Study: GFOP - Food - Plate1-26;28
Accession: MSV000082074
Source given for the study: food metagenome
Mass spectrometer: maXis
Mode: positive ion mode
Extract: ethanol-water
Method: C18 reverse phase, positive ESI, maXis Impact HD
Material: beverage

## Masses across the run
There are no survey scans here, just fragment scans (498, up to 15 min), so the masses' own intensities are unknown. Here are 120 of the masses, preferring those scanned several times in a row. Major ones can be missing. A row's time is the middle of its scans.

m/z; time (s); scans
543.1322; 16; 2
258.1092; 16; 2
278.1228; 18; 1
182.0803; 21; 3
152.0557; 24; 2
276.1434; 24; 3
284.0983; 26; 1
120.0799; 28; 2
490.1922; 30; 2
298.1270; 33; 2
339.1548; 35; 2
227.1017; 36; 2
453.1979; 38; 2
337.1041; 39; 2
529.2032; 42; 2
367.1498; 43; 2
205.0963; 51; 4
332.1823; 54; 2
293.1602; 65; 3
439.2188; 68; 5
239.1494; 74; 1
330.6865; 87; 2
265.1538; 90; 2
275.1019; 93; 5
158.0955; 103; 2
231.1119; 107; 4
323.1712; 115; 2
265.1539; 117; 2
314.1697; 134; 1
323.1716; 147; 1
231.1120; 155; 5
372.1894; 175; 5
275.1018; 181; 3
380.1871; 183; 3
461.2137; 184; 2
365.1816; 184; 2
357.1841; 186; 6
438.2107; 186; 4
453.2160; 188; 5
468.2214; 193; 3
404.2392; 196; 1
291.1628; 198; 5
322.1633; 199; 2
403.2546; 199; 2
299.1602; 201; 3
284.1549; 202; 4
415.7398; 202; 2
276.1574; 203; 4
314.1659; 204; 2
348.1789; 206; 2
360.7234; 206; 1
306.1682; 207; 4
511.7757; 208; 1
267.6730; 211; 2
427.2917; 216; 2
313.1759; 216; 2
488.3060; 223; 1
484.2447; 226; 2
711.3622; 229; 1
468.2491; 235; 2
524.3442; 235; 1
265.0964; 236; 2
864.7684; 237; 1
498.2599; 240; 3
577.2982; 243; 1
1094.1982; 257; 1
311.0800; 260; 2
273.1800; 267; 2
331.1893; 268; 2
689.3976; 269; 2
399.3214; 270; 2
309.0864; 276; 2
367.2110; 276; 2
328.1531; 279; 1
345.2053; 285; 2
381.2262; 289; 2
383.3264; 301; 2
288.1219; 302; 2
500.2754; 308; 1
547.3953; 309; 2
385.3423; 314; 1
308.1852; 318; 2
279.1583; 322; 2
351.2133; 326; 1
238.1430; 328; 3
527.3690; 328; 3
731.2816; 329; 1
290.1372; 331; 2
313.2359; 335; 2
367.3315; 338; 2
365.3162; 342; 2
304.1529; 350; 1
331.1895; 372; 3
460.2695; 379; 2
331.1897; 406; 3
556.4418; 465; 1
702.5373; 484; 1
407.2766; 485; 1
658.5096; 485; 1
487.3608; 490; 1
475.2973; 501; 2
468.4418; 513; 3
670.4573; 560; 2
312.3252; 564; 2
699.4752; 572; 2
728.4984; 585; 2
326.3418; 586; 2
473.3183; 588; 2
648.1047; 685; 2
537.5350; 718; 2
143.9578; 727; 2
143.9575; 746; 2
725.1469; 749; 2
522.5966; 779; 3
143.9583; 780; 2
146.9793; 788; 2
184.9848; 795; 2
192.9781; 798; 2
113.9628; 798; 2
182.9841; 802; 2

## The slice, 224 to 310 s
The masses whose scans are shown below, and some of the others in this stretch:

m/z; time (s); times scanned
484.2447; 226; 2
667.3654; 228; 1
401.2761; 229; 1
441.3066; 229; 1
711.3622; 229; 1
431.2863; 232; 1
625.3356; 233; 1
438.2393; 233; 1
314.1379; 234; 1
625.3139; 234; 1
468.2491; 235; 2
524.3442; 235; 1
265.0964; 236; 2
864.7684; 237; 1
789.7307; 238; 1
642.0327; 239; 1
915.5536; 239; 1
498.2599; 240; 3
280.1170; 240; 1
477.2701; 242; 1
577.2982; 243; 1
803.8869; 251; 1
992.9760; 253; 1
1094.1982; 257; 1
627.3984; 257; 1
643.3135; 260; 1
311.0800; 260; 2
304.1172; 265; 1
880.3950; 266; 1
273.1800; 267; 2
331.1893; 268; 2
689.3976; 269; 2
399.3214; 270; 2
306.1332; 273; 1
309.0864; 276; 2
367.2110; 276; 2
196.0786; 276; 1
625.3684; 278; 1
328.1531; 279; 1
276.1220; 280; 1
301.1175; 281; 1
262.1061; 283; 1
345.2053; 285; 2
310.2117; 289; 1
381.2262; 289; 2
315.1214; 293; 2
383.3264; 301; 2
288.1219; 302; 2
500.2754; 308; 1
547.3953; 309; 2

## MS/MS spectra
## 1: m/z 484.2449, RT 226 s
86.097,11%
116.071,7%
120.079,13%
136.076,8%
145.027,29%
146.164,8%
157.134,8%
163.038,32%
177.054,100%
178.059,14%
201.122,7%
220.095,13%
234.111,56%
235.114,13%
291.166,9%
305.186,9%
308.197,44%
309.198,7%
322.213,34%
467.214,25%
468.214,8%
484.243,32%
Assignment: Composition C26H34N3O6+; not identified further.
Peak assignments:
  120.079 = C8H10N+
  145.027 = C9H5O2+
  146.164 = C7H20N3+
  163.038 = C9H7O3+
  177.054 = C10H9O3+
  201.122 = C9H17N2O3+
  220.095 = C12H14NO3+
  234.111 = C13H16NO3+
  308.197 = C21H26NO+
  322.213 = C22H28NO+
  467.214 = C26H31N2O6+ (NH3 lost)
  484.243 = C26H34N3O6+ (precursor)

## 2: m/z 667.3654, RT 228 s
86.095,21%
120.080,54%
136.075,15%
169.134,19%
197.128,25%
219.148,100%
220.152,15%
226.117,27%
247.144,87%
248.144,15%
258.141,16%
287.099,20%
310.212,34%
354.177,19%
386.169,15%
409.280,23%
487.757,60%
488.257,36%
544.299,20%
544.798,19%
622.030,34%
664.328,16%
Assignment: Small ions: 169.134 C9H17N2O+, 120.080 C8H10N+, 86.095 C5H12N+. Possible markers: 120.080 (phenylalanine immonium), 86.095 (leucine or isoleucine immonium).

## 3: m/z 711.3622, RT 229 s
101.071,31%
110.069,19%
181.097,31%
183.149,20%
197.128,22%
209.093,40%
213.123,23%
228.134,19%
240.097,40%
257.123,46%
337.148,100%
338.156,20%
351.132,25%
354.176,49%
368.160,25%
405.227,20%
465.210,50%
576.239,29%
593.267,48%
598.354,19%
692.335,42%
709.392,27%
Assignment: Small ions: 101.071 C4H9N2O+.

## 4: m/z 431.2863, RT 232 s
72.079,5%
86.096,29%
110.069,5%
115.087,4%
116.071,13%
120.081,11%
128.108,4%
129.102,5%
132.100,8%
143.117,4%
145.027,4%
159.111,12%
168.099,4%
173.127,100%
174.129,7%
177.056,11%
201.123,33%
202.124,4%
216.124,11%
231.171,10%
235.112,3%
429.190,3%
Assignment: Ion C20H39N4O6+, likely [M+H]+ of C20H38N4O6; structure open.
Peak assignments:
  72.079 = C4H10N+
  86.096 = C5H12N+
  116.071 = C5H10NO2+
  129.102 = C6H13N2O+
  143.117 = C7H15N2O+
  145.027 = C9H5O2+
  159.111 = C7H15N2O2+
  173.127 = C8H17N2O2+
  177.056 = C13H7N+•
  201.123 = C9H17N2O3+
  216.124 = C13H16N2O+•
  231.171 = C14H21N3+•

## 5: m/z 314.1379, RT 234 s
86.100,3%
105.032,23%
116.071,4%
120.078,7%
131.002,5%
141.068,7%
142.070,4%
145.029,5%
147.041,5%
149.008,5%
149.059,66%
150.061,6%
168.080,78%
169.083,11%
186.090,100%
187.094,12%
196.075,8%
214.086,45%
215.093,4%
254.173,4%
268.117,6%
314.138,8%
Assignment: Tentative composition C18H20NO4+.
Peak assignments:
  105.032 = C7H5O+
  149.059 = C9H9O2+
  168.080 = C12H10N+
  186.090 = C12H12NO+
  196.075 = C13H10NO+
  214.086 = C13H12NO2+
  314.138 = C18H20NO4+ (precursor)

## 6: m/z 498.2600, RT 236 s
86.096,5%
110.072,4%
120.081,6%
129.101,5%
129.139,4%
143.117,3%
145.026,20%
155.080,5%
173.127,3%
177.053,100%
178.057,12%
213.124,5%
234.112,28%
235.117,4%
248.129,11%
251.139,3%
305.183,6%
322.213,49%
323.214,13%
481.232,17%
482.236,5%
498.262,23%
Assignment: Composition C27H36N3O6+; not identified further. Class: Phenols.
Peak assignments:
  86.096 = C5H12N+
  120.081 = C8H10N+
  129.101 = C6H13N2O+
  155.080 = C7H11N2O2+
  177.053 = C10H9O3+
  234.112 = C13H16NO3+
  248.129 = C17H16N2+•
  305.183 = C17H25N2O3+
  322.213 = C22H28NO+
  481.232 = C27H33N2O6+ (NH3 lost)
  498.262 = C27H36N3O6+ (precursor)

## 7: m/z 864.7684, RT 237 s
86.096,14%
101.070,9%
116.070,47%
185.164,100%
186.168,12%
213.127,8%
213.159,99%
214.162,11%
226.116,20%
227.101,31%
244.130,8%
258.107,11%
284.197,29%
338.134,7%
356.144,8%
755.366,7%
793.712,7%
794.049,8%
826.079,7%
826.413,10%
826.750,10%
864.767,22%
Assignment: Small ions: 116.070 C5H10NO2+, 101.070 C4H9N2O+, 86.096 C5H12N+.

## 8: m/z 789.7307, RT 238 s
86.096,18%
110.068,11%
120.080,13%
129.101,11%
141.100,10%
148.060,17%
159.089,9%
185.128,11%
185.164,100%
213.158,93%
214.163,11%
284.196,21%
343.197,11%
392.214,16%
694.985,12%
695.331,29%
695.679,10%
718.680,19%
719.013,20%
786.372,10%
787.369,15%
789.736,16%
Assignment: Small ions: 120.080 C8H10N+, 86.096 C5H12N+. Possible markers: 86.096 (leucine or isoleucine immonium).

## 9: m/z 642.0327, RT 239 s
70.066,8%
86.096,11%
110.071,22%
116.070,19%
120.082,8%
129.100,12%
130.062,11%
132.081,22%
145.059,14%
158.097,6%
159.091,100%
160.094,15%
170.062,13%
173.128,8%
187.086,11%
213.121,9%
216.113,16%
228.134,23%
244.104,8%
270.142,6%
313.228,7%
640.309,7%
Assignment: Small ions: 145.059 C5H9N2O3+, 132.081 C9H10N+, 116.070 C5H10NO2+, 86.096 C5H12N+.

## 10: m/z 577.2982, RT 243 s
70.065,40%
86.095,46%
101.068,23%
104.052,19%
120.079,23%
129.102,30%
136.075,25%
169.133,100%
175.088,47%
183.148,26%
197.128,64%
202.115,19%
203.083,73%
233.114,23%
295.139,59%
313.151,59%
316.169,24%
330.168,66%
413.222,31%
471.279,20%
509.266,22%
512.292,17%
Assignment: Small ions: 120.079 C8H10N+, 86.095 C5H12N+, 70.065 C4H8N+. Possible markers: 120.079 (phenylalanine immonium), 86.095 (leucine or isoleucine immonium), 70.065 (proline immonium).

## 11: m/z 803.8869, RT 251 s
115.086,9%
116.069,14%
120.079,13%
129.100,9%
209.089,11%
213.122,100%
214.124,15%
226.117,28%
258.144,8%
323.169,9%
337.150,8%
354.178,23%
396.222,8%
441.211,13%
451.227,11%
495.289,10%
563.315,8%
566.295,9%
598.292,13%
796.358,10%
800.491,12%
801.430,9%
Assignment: Small ions: 120.079 C8H10N+, 116.069 C5H10NO2+, 115.086 C5H11N2O+.

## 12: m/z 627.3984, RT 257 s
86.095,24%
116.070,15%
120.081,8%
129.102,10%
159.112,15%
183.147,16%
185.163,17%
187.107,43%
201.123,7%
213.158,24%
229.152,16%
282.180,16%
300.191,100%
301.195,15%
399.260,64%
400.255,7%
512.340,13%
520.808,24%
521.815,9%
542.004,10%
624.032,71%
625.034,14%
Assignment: Small ions: 129.102 C6H13N2O+, 120.081 C8H10N+, 116.070 C5H10NO2+, 86.095 C5H12N+. Possible markers: 86.095 (leucine or isoleucine immonium).

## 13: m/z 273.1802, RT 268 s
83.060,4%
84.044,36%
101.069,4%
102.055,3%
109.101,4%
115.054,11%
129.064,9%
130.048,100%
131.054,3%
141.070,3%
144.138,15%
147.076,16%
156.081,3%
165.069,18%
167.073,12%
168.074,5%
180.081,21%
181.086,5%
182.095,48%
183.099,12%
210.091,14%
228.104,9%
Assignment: Likely N-octanoylglutamine, CCCCCCCC(=O)NC(CCC(N)=O)C(=O)O (C13H24N2O4, [M+H]+). Class: Carboxylic acids and derivatives.
Peak assignments:
  83.060 = C4H7N2+
  84.044 = C4H6NO+
  115.054 = C9H7+
  129.064 = C5H9N2O2+
  130.048 = C5H8NO3+ (piece *C(CCC(N)=O)C(=O)O)
  144.138 = C8H18NO+ (piece *NC(=O)CCCCCCC)
  147.076 = C5H11N2O3+ (piece *NC(CCC(N)=O)C(=O)O)
Chance of each structure for C13H24N2O4 [M+H]+:
  N-octanoylglutamine, CCCCCCCC(=O)NC(CCC(N)=O)C(=O)O, p=0.72
  not listed, p=0.28

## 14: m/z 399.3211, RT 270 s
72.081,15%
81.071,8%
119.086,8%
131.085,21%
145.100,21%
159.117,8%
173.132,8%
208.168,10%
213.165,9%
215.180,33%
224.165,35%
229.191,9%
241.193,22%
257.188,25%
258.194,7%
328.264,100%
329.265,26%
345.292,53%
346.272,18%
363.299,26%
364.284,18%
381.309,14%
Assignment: Precursor loses H2O to 381.309, H2O + NH3 to 364.284, 2 H2O to 363.299. Small ions: 173.132 C13H17+, 145.100 C11H13+, 131.085 C10H11+, 119.086 C9H11+, 72.081 C4H10N+.

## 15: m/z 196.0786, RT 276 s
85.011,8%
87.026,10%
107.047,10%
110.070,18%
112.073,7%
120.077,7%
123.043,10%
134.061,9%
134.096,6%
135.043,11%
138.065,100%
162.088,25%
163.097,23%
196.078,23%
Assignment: Small ions: 134.096 C9H12N+.

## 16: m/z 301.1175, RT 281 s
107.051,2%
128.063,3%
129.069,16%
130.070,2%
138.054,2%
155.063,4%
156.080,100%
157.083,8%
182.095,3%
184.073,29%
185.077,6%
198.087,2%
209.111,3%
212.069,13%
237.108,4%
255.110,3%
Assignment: Ion C16H17N2O4+, likely [M+H]+ of C16H16N2O4; structure open.
Peak assignments:
  129.069 = C10H9+
  156.080 = C11H10N+
  212.069 = C13H10NO2+ (C3H7NO2 lost)

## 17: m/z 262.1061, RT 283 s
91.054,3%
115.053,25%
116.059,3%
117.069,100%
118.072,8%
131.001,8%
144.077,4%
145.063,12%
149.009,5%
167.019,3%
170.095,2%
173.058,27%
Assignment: Composition C14H16NO4+; not identified further.
Peak assignments:
  115.053 = C9H7+
  117.069 = C9H9+
  173.058 = C11H9O2+ (C3H7NO2 lost)

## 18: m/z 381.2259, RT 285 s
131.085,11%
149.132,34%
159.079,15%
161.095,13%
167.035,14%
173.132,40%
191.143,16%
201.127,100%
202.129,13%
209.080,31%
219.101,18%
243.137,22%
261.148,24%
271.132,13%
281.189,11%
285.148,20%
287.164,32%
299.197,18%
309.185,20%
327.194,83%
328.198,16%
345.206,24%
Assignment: Tentative composition C21H33O6+.
Peak assignments:
  131.085 = C10H11+
  149.132 = C11H17+
  159.079 = C11H11O+
  161.095 = C11H13O+
  173.132 = C13H17+
  191.143 = C13H19O+
  201.127 = C14H17O+
  209.080 = C11H13O4+
  219.101 = C13H15O3+
  261.148 = C16H21O3+
  281.189 = C20H25O+
  285.148 = C18H21O3+
  287.164 = C18H23O3+
  299.197 = C20H27O2+
  327.194 = C21H27O3+ (3 H2O lost)

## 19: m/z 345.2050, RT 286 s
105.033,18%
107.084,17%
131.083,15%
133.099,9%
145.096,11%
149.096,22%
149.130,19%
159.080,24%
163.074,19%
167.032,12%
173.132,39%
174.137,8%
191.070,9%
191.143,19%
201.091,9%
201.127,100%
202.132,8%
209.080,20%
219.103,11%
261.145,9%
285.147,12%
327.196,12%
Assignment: Ion C21H29O4+, likely [M+H]+ of C21H28O4; structure open.
Peak assignments:
  105.033 = C7H5O+
  107.084 = C8H11+
  149.096 = C10H13O+
  159.080 = C11H11O+
  163.074 = C10H11O2+
  167.032 = C8H7O4+
  173.132 = C13H17+
  191.070 = C11H11O3+
  191.143 = C13H19O+
  201.127 = C14H17O+
  209.080 = C11H13O4+
  285.147 = C18H21O3+ (C3H8O lost)
Chance of each structure for C21H30O5 [M+H-H2O]+:
  Isohumulone, CC(C)=CCC(=O)C1(O)C(O)=C(C(=O)CC(C)C)C(=O)C1CC=C(C)C, p=0.10
  not listed, p=0.90

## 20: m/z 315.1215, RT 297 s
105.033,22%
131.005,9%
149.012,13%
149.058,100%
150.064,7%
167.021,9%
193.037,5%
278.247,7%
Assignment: [M+H]+ of C18H18O5: Diethylene glycol dibenzoate, O=C(OCCOCCOC(=O)c1ccccc1)c1ccccc1, or an isomer much like it.
Peak assignments:
  105.033 = C7H5O+
  149.058 = C9H9O2+
Chance of each structure for C18H18O5 [M+H]+:
  Diethylene glycol dibenzoate, O=C(OCCOCCOC(=O)c1ccccc1)c1ccccc1, p=0.41
  not listed, p=0.59

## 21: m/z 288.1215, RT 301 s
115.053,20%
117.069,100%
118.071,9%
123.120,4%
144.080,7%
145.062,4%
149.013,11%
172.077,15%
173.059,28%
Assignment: Composition C16H18NO4+; not identified further.
Peak assignments:
  115.053 = C9H7+
  117.069 = C9H9+
  144.080 = C10H10N+
  173.059 = C11H9O2+

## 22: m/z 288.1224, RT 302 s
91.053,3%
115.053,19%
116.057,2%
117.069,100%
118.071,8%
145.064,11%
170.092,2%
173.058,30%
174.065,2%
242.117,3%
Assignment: Composition C16H18NO4+; not identified further.
Peak assignments:
  115.053 = C9H7+
  117.069 = C9H9+
  145.064 = C10H9O+
  173.058 = C11H9O2+

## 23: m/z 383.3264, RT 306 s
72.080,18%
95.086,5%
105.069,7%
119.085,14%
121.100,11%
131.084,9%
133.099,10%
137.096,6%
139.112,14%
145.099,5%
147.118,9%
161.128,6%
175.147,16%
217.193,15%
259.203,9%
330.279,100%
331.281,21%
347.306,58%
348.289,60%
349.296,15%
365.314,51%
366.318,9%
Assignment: Ion C22H43N2O3+, likely [M+H]+ of C22H42N2O3; structure open.
Peak assignments:
  72.080 = C4H10N+
  105.069 = C8H9+
  119.085 = C9H11+
  121.100 = C9H13+
  131.084 = C10H11+
  133.099 = C10H13+
  137.096 = C9H13O+
  161.128 = C7H17N2O2+
  175.147 = C13H19+
  330.279 = C22H36NO+ (2 H2O + NH3 lost)
  348.289 = C22H38NO2+ (H2O + NH3 lost)
  349.296 = C22H39NO2+•
  365.314 = C22H41N2O2+ (H2O lost)

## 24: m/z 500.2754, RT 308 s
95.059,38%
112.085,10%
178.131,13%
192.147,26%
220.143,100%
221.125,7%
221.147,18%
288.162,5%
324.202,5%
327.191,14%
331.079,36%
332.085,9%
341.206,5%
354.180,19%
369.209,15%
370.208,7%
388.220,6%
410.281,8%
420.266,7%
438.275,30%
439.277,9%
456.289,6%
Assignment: Small ions: 112.085 C5H10N3+, 95.059 C5H7N2+.

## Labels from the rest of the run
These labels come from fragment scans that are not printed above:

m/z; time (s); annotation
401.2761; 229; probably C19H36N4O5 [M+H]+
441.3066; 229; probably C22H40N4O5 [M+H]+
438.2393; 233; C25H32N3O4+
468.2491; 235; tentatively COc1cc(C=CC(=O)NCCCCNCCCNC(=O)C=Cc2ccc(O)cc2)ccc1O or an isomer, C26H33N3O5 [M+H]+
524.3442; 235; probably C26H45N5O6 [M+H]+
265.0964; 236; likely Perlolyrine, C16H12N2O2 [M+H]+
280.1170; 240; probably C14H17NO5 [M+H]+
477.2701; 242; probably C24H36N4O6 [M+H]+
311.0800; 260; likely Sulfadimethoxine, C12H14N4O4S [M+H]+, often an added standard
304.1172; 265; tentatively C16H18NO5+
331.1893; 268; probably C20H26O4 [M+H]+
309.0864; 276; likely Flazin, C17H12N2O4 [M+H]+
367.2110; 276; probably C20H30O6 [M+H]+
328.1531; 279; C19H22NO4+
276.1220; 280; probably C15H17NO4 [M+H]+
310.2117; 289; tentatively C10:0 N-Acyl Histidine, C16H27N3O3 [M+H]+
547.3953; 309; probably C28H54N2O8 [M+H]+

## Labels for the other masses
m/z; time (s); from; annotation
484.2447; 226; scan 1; C26H34N3O6+
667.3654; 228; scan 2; unassigned
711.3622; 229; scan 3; unassigned
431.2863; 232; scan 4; probably C20H38N4O6 [M+H]+
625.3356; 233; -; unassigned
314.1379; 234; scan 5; tentatively C18H20NO4+
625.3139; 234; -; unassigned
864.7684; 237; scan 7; unassigned
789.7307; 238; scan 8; unassigned
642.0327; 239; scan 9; unassigned
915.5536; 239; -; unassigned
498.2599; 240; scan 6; C27H36N3O6+
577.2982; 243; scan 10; unassigned
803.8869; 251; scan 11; unassigned
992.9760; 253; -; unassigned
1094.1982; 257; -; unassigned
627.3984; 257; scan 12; unassigned
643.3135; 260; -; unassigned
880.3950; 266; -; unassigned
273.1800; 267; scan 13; likely N-octanoylglutamine, C13H24N2O4 [M+H]+
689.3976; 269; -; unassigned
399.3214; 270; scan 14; unassigned
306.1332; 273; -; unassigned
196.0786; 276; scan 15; unassigned
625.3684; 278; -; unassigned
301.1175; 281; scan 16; probably C16H16N2O4 [M+H]+
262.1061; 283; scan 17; C14H16NO4+
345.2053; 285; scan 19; probably C21H28O4 [M+H]+
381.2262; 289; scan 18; tentatively C21H33O6+
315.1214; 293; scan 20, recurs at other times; Diethylene glycol dibenzoate or an isomer, C18H18O5 [M+H]+, usually a lab contaminant (perhaps background, or a peak's tail)
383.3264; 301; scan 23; probably C22H42N2O3 [M+H]+
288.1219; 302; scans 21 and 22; C16H18NO4+
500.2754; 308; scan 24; unassigned